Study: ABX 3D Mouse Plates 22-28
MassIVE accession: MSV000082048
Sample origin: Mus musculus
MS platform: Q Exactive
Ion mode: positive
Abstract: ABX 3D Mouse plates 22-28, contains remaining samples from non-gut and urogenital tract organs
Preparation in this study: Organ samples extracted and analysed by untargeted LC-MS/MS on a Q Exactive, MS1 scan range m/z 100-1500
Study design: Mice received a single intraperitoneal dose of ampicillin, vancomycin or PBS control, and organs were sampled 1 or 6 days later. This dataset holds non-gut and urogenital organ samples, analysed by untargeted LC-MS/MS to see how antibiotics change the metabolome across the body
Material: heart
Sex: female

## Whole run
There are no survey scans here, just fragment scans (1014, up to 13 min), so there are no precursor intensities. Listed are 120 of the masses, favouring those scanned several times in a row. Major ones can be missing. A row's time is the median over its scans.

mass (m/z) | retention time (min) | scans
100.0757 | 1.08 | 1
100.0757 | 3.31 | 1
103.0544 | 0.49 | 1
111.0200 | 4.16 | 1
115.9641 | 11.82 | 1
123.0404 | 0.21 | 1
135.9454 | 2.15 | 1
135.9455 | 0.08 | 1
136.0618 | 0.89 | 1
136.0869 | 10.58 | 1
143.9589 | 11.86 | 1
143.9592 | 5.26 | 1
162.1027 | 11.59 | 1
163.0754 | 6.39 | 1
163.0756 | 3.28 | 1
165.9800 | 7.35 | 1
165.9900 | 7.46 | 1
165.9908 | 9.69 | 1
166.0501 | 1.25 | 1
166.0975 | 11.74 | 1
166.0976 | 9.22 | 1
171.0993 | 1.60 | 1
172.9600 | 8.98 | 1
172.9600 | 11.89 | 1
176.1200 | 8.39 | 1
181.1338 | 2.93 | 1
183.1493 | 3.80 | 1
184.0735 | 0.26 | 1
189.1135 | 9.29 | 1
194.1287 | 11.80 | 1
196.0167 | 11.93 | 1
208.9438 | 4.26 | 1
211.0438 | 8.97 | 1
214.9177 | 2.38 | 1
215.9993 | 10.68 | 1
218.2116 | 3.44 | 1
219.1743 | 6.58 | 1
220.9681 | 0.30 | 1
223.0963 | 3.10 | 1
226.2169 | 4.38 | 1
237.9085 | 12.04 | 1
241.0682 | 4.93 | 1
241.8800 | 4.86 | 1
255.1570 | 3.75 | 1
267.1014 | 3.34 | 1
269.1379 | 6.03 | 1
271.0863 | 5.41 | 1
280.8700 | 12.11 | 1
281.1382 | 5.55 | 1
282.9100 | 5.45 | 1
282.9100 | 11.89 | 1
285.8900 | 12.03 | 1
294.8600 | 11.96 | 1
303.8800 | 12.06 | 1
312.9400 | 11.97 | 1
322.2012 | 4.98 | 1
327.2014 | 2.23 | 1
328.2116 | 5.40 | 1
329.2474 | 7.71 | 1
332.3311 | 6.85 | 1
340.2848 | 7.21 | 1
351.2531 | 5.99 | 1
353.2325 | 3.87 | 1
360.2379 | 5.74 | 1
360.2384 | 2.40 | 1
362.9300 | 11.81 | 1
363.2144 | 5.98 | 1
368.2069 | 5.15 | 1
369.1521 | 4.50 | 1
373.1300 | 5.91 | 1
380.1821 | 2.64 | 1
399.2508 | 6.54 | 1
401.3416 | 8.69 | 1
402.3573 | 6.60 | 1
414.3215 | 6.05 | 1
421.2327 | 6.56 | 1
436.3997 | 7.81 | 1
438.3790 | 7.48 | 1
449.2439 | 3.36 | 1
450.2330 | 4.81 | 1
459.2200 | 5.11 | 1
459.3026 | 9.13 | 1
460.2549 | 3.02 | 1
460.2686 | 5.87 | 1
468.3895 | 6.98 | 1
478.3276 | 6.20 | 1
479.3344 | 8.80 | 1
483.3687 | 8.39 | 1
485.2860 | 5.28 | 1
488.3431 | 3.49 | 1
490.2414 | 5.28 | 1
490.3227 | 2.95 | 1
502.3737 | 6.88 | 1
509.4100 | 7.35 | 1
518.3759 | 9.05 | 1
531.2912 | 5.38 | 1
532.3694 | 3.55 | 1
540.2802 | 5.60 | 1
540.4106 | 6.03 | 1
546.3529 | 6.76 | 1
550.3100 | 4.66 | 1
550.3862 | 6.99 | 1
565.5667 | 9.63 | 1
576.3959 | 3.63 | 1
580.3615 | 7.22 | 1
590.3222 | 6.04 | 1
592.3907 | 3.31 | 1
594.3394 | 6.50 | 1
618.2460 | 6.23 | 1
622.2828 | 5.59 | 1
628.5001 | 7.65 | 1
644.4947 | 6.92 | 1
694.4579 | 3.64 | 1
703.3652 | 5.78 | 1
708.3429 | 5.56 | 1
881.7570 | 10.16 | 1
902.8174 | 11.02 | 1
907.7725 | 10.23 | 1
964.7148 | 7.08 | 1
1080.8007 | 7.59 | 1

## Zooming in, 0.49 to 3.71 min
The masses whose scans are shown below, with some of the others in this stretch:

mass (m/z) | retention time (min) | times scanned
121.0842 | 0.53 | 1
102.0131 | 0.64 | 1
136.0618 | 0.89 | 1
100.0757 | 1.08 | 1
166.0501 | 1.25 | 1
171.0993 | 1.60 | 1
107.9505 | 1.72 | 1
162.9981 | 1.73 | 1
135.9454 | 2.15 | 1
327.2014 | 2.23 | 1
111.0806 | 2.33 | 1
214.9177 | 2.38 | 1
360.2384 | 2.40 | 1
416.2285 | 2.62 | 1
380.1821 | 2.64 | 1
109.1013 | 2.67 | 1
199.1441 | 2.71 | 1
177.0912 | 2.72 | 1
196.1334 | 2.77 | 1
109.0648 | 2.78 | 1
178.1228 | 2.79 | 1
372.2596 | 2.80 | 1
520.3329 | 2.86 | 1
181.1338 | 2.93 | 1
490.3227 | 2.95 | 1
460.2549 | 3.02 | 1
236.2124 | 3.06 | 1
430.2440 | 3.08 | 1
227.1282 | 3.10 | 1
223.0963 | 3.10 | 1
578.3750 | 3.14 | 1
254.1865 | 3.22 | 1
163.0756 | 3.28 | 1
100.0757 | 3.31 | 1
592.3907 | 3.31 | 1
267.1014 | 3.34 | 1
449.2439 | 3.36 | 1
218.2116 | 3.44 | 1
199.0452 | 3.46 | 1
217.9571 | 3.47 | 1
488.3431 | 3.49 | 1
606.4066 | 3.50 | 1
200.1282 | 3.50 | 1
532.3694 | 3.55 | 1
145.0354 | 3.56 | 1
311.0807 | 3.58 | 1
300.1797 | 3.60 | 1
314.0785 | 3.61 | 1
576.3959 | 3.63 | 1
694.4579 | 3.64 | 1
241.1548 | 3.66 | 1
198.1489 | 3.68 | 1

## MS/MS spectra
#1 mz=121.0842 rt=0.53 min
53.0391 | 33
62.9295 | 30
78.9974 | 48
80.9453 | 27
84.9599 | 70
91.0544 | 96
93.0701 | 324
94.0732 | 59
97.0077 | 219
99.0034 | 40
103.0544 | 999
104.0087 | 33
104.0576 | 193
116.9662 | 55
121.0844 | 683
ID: The ion is C8H10N+. What was isolated is the M+1 isotope of that ion. Confidence 0.98.

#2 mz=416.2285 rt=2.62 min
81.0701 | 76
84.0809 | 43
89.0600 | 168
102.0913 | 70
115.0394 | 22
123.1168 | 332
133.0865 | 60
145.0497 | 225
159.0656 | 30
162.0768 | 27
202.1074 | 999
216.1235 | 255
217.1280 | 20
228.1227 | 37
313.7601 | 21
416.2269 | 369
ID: C20H34NO8+; most likely C20H33NO8 as [M+H]+. No structure assigned. Confidence 0.93.
Chance of each structure for C20H33NO8 [M+H]+:
  0.21 COC(=O)CCC(=O)OC1CC(C)(C)N(CCOC(=O)CCC(=O)O)C(C)(C)C1 (in silico)
  0.79 not listed
Fragment ions:
  416.2269 C20H34NO8+ (precursor)
  216.1235 C10H18NO4+
  202.1074 C9H16NO4+
  145.0497 C6H9O4+
  133.0865 C6H13O3+
  123.1168 C9H15+
  102.0913 C5H12NO+
  89.0600 C4H9O2+
  84.0809 C5H10N+
  81.0701 C6H9+

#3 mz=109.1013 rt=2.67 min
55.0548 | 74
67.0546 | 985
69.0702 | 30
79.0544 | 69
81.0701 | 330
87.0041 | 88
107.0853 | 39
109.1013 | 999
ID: The ion is C8H13+. Confidence 1.00.
Fragment ions:
  109.1013 C8H13+ (precursor)
  81.0701 C6H9+ loss of C2H4
  79.0544 C6H7+ loss of C2H6
  67.0546 C5H7+ loss of C3H6
  55.0548 C4H7+ loss of C4H6

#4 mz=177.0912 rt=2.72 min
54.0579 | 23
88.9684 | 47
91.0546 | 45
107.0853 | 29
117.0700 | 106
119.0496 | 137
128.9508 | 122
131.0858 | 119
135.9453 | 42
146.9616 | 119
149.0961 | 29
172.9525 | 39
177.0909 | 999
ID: The ion is C11H13O2+. Confidence 0.99.
Chance of each structure for C11H12O2 [M+H]+:
  0.16 Allyl phenylacetate, C=CCOC(=O)Cc1ccccc1
  0.05 4-(3-oxobutyl)benzaldehyde, CC(=O)CCc1ccc(C=O)cc1
  0.79 not listed
Fragment ions:
  177.0909 C11H13O2+ (precursor)
  149.0961 C10H13O+ loss of CO
  131.0858 C10H11+ loss of CH2O2
  119.0496 C8H7O+ loss of C3H6O
  117.0700 C9H9+ loss of C2H4O2
  107.0853 C8H11+ loss of C3H2O2
  91.0546 C7H7+ loss of C4H6O2

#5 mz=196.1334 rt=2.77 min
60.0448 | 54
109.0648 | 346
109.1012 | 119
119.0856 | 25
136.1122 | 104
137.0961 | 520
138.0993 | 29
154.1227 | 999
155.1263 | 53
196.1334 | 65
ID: The ion is C11H18NO2+. Confidence 1.00.
Fragment ions:
  196.1334 C11H18NO2+ (precursor)
  154.1227 C9H16NO+ loss of C2H2O
  137.0961 C9H13O+ loss of C2H5NO
  136.1122 C9H14N+ loss of C2H4O2
  109.1012 C8H13+ loss of C3H5NO2
  109.0648 C7H9O+ loss of C4H9NO
  60.0448 C2H6NO+

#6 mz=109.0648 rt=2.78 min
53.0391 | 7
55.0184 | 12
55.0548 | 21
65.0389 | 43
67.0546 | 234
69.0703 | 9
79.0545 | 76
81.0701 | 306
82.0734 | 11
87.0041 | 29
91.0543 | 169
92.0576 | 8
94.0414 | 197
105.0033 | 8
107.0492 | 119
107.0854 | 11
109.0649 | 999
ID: The ion is C7H9O+. Confidence 1.00.
Fragment ions:
  109.0649 C7H9O+ (precursor)
  94.0414 C6H6O+•
  91.0543 C7H7+ loss of H2O
  81.0701 C6H9+ loss of CO
  79.0545 C6H7+ loss of CH2O
  67.0546 C5H7+ loss of C2H2O
  65.0389 C5H5+ loss of C2H4O
  55.0548 C4H7+ loss of C3H2O
  55.0184 C3H3O+ loss of C4H6

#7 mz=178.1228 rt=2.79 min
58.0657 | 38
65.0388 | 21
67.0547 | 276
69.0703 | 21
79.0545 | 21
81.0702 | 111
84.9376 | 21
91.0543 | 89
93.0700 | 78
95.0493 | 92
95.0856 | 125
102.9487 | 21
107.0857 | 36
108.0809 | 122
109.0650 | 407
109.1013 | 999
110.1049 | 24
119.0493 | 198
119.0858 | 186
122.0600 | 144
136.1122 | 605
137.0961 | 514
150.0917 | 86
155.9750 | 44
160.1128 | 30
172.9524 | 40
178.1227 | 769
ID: The ion is C11H16NO+. Confidence 0.98.
Fragment ions:
  178.1227 C11H16NO+ (precursor)
  150.0917 C9H12NO+ loss of C2H4
  137.0961 C9H13O+ loss of C2H3N
  136.1122 C9H14N+ loss of C2H2O
  122.0600 C7H8NO+ loss of C4H8
  119.0858 C9H11+ loss of C2H5NO
  119.0493 C8H7O+ loss of C3H9N
  109.1013 C8H13+ loss of C3H3NO
  109.0650 C7H9O+ loss of C4H7N
  108.0809 C7H10N+ loss of C4H6O
  95.0856 C7H11+ loss of C4H5NO
  95.0493 C6H7O+ loss of C5H9N
  93.0700 C7H9+ loss of C4H7NO
  91.0543 C7H7+ loss of C4H9NO
  81.0702 C6H9+ loss of C5H7NO
  67.0547 C5H7+

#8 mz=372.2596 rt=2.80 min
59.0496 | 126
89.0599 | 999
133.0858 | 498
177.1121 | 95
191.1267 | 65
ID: C16H38NO8+; most likely C16H34O8 as [M+NH4]+. No structure assigned. A better scan would help confirm this. Confidence 0.75.
Chance of each structure for C16H34O8 [M+NH4]+:
  0.06 COCCOCCOCCOCCOCCOCCOCCOC
  0.04 CC(O)COC(C)COCCOCCOCCOCCOCCO (in silico)
  0.03 OCCCOCCOCCOCCOCCOCCOCCCO
  0.87 not listed
Fragment ions:
  177.1121 C8H17O4+
  133.0858 C6H13O3+
  89.0599 C4H9O2+
  59.0496 C3H7O+

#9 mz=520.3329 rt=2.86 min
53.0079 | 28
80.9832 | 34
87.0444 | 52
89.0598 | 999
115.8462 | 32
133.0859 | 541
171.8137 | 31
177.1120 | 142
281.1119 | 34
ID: C22H46O12, seen as [M+NH4]+; assigned to undecaethylene glycol, OCCOCCOCCOCCOCCOCCOCCOCCOCCOCCOCCO. Confidence 0.95. Likely class: Organooxygen compounds.
Chance of each structure for C22H46O12 [M+NH4]+:
  0.95 undecaethylene glycol, OCCOCCOCCOCCOCCOCCOCCOCCOCCOCCOCCO
  0.05 not listed
Fragment ions:
  177.1120 C8H17O4+ from *CCOCCOCCOCCO
  133.0859 C6H13O3+ from *CCOCCOCCO
  89.0598 C4H9O2+ from *CCOCCO
  87.0444 C4H7O2+

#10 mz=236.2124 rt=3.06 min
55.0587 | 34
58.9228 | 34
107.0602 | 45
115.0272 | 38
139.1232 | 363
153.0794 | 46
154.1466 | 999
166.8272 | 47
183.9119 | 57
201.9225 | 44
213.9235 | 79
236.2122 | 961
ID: Fragments with one fitting formula: 139.1232 C8H15N2+. Tentative formulas, best first: C14H26N3+, score 0.40. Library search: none.

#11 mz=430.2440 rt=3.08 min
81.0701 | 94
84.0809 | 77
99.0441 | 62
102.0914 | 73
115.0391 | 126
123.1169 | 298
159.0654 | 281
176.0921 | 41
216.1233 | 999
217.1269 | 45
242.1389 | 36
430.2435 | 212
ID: The ion is C21H36NO8+. Confidence 0.99. Likely class: Carboxylic acids and derivatives.
Fragment ions:
  430.2435 C21H36NO8+ (precursor)
  216.1233 C10H18NO4+
  176.0921 C7H14NO4+
  159.0654 C7H11O4+
  123.1169 C9H15+
  115.0391 C5H7O3+
  102.0914 C5H12NO+
  99.0441 C5H7O2+
  84.0809 C5H10N+
  81.0701 C6H9+

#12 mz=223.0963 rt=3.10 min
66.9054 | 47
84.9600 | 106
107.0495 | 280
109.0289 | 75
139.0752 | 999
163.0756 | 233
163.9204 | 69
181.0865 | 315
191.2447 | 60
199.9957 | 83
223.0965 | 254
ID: C12H15O4+; most likely C12H14O4 as [M+H]+. No structure assigned. Confidence 0.90.
Fragment ions:
  223.0965 C12H15O4+ (precursor)
  181.0865 C10H13O3+ loss of C2H2O
  163.0756 C10H11O2+ loss of C2H4O2
  139.0752 C8H11O2+ loss of C4H4O2
  109.0289 C6H5O2+
  107.0495 C7H7O+

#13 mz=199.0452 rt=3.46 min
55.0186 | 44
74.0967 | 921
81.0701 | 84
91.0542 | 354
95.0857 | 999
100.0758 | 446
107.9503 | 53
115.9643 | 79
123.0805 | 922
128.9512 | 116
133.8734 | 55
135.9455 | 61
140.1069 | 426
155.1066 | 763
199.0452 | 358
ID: No formula scored well. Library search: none.

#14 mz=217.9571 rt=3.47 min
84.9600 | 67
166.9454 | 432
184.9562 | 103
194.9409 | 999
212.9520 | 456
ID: Reads as inorganic or metal-containing ion. Confidence 0.80.

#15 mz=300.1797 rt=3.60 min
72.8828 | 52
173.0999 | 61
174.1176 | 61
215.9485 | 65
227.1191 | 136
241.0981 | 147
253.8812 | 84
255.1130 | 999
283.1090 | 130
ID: Tentative composition C15H26NO5+. This ion alone may not settle the call. Some main peaks are unassigned, so the spectrum may be mixed.

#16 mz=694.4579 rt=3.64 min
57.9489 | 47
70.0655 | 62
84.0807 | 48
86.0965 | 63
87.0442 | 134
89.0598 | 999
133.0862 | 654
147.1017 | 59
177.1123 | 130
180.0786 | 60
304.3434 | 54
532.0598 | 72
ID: C31H68NO15+; most likely C31H64O15 as [M+NH4]+. No structure assigned. Confidence 0.83. Likely class: Organooxygen compounds.
Fragment ions:
  177.1123 C8H17O4+
  147.1017 C7H15O3+
  133.0862 C6H13O3+
  89.0598 C4H9O2+
  87.0442 C4H7O2+

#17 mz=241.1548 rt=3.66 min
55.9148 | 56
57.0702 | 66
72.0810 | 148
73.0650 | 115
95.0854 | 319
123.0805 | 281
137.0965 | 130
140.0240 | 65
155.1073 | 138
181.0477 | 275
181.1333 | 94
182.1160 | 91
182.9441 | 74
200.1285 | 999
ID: Tentative composition C12H21N2O3+. Confidence 0.81.
Fragment ions:
  200.1285 C10H18NO3+ loss of C2H3N
  181.1333 C10H17N2O+ loss of C2H4O2
  155.1073 C9H15O2+ loss of C3H6N2O
  137.0965 C9H13O+
  123.0805 C8H11O+
  95.0854 C7H11+
  73.0650 C4H9O+
  72.0810 C4H10N+
  57.0702 C4H9+

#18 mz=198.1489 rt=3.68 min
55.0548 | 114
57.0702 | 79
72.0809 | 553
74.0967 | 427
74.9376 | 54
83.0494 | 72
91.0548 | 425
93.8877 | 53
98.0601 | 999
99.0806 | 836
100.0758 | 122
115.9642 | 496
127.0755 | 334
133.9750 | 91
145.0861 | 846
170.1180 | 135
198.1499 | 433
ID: C11H20NO2+; most likely C11H19NO2 as [M+H]+. No structure assigned. Confidence 0.78.
Chance of each structure for C11H19NO2 [M+H]+:
  0.31 1-pyrrolidin-1-ylheptane-1,6-dione, CC(=O)CCCCC(=O)N1CCCC1
  0.69 not listed
Fragment ions:
  198.1499 C11H20NO2+ (precursor)
  170.1180 C9H16NO2+ loss of C2H4
  127.0755 C7H11O2+ loss of C4H9N
  100.0758 C5H10NO+ loss of C6H10O
  99.0806 C6H11O+ loss of C5H9NO
  98.0601 C5H8NO+
  91.0548 C7H7+
  83.0494 C5H7O+
  74.0967 C4H12N+
  72.0809 C4H10N+
  57.0702 C4H9+
  55.0548 C4H7+

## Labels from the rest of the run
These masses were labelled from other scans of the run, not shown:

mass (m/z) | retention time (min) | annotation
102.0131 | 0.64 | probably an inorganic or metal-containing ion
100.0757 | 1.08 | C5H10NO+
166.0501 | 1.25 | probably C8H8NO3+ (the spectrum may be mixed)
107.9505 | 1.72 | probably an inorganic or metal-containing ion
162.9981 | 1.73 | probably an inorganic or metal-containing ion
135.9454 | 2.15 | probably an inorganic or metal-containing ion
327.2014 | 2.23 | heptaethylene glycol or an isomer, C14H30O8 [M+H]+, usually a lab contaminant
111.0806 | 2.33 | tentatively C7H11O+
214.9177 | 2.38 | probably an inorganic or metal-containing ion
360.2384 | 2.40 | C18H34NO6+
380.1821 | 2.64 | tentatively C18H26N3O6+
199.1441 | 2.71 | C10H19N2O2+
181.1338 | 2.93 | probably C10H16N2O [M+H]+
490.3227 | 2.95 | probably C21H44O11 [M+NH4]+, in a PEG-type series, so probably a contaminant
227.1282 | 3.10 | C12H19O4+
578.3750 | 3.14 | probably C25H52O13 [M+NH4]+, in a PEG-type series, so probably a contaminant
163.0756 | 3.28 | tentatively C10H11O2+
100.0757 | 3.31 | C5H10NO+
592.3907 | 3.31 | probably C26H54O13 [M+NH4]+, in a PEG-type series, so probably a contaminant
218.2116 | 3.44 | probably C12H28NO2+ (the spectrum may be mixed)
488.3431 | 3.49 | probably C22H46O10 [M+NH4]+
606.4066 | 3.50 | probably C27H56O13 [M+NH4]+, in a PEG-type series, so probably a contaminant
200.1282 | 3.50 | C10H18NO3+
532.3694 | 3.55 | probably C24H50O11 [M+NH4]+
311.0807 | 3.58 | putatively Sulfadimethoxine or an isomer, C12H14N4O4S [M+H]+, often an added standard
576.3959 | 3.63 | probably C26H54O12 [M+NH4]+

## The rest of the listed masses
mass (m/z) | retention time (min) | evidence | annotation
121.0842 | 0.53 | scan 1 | perhaps an isotope peak of C8H10N+
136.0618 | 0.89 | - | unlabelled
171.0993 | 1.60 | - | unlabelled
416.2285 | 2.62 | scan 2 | probably C20H33NO8 [M+H]+
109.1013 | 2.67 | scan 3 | C8H13+
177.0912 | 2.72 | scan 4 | C11H13O2+
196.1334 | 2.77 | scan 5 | C11H18NO2+
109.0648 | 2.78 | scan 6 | C7H9O+
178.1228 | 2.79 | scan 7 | C11H16NO+
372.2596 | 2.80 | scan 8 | probably C16H34O8 [M+NH4]+, in a PEG-type series, so probably a contaminant
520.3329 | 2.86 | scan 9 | undecaethylene glycol, C22H46O12 [M+NH4]+, usually a lab contaminant
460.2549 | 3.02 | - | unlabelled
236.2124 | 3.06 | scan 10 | unlabelled
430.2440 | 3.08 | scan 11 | C21H36NO8+
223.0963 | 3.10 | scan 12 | probably C12H14O4 [M+H]+
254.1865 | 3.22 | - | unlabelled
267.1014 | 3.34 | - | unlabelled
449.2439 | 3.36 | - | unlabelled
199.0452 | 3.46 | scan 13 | unlabelled
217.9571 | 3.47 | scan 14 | probably an inorganic or metal-containing ion
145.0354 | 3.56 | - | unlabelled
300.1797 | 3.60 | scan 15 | tentatively C15H26NO5+ (the spectrum may be mixed)
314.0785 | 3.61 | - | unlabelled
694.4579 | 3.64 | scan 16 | probably C31H64O15 [M+NH4]+, in a PEG-type series, so probably a contaminant
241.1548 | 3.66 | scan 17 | tentatively C12H21N2O3+
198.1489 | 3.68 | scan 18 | probably C11H19NO2 [M+H]+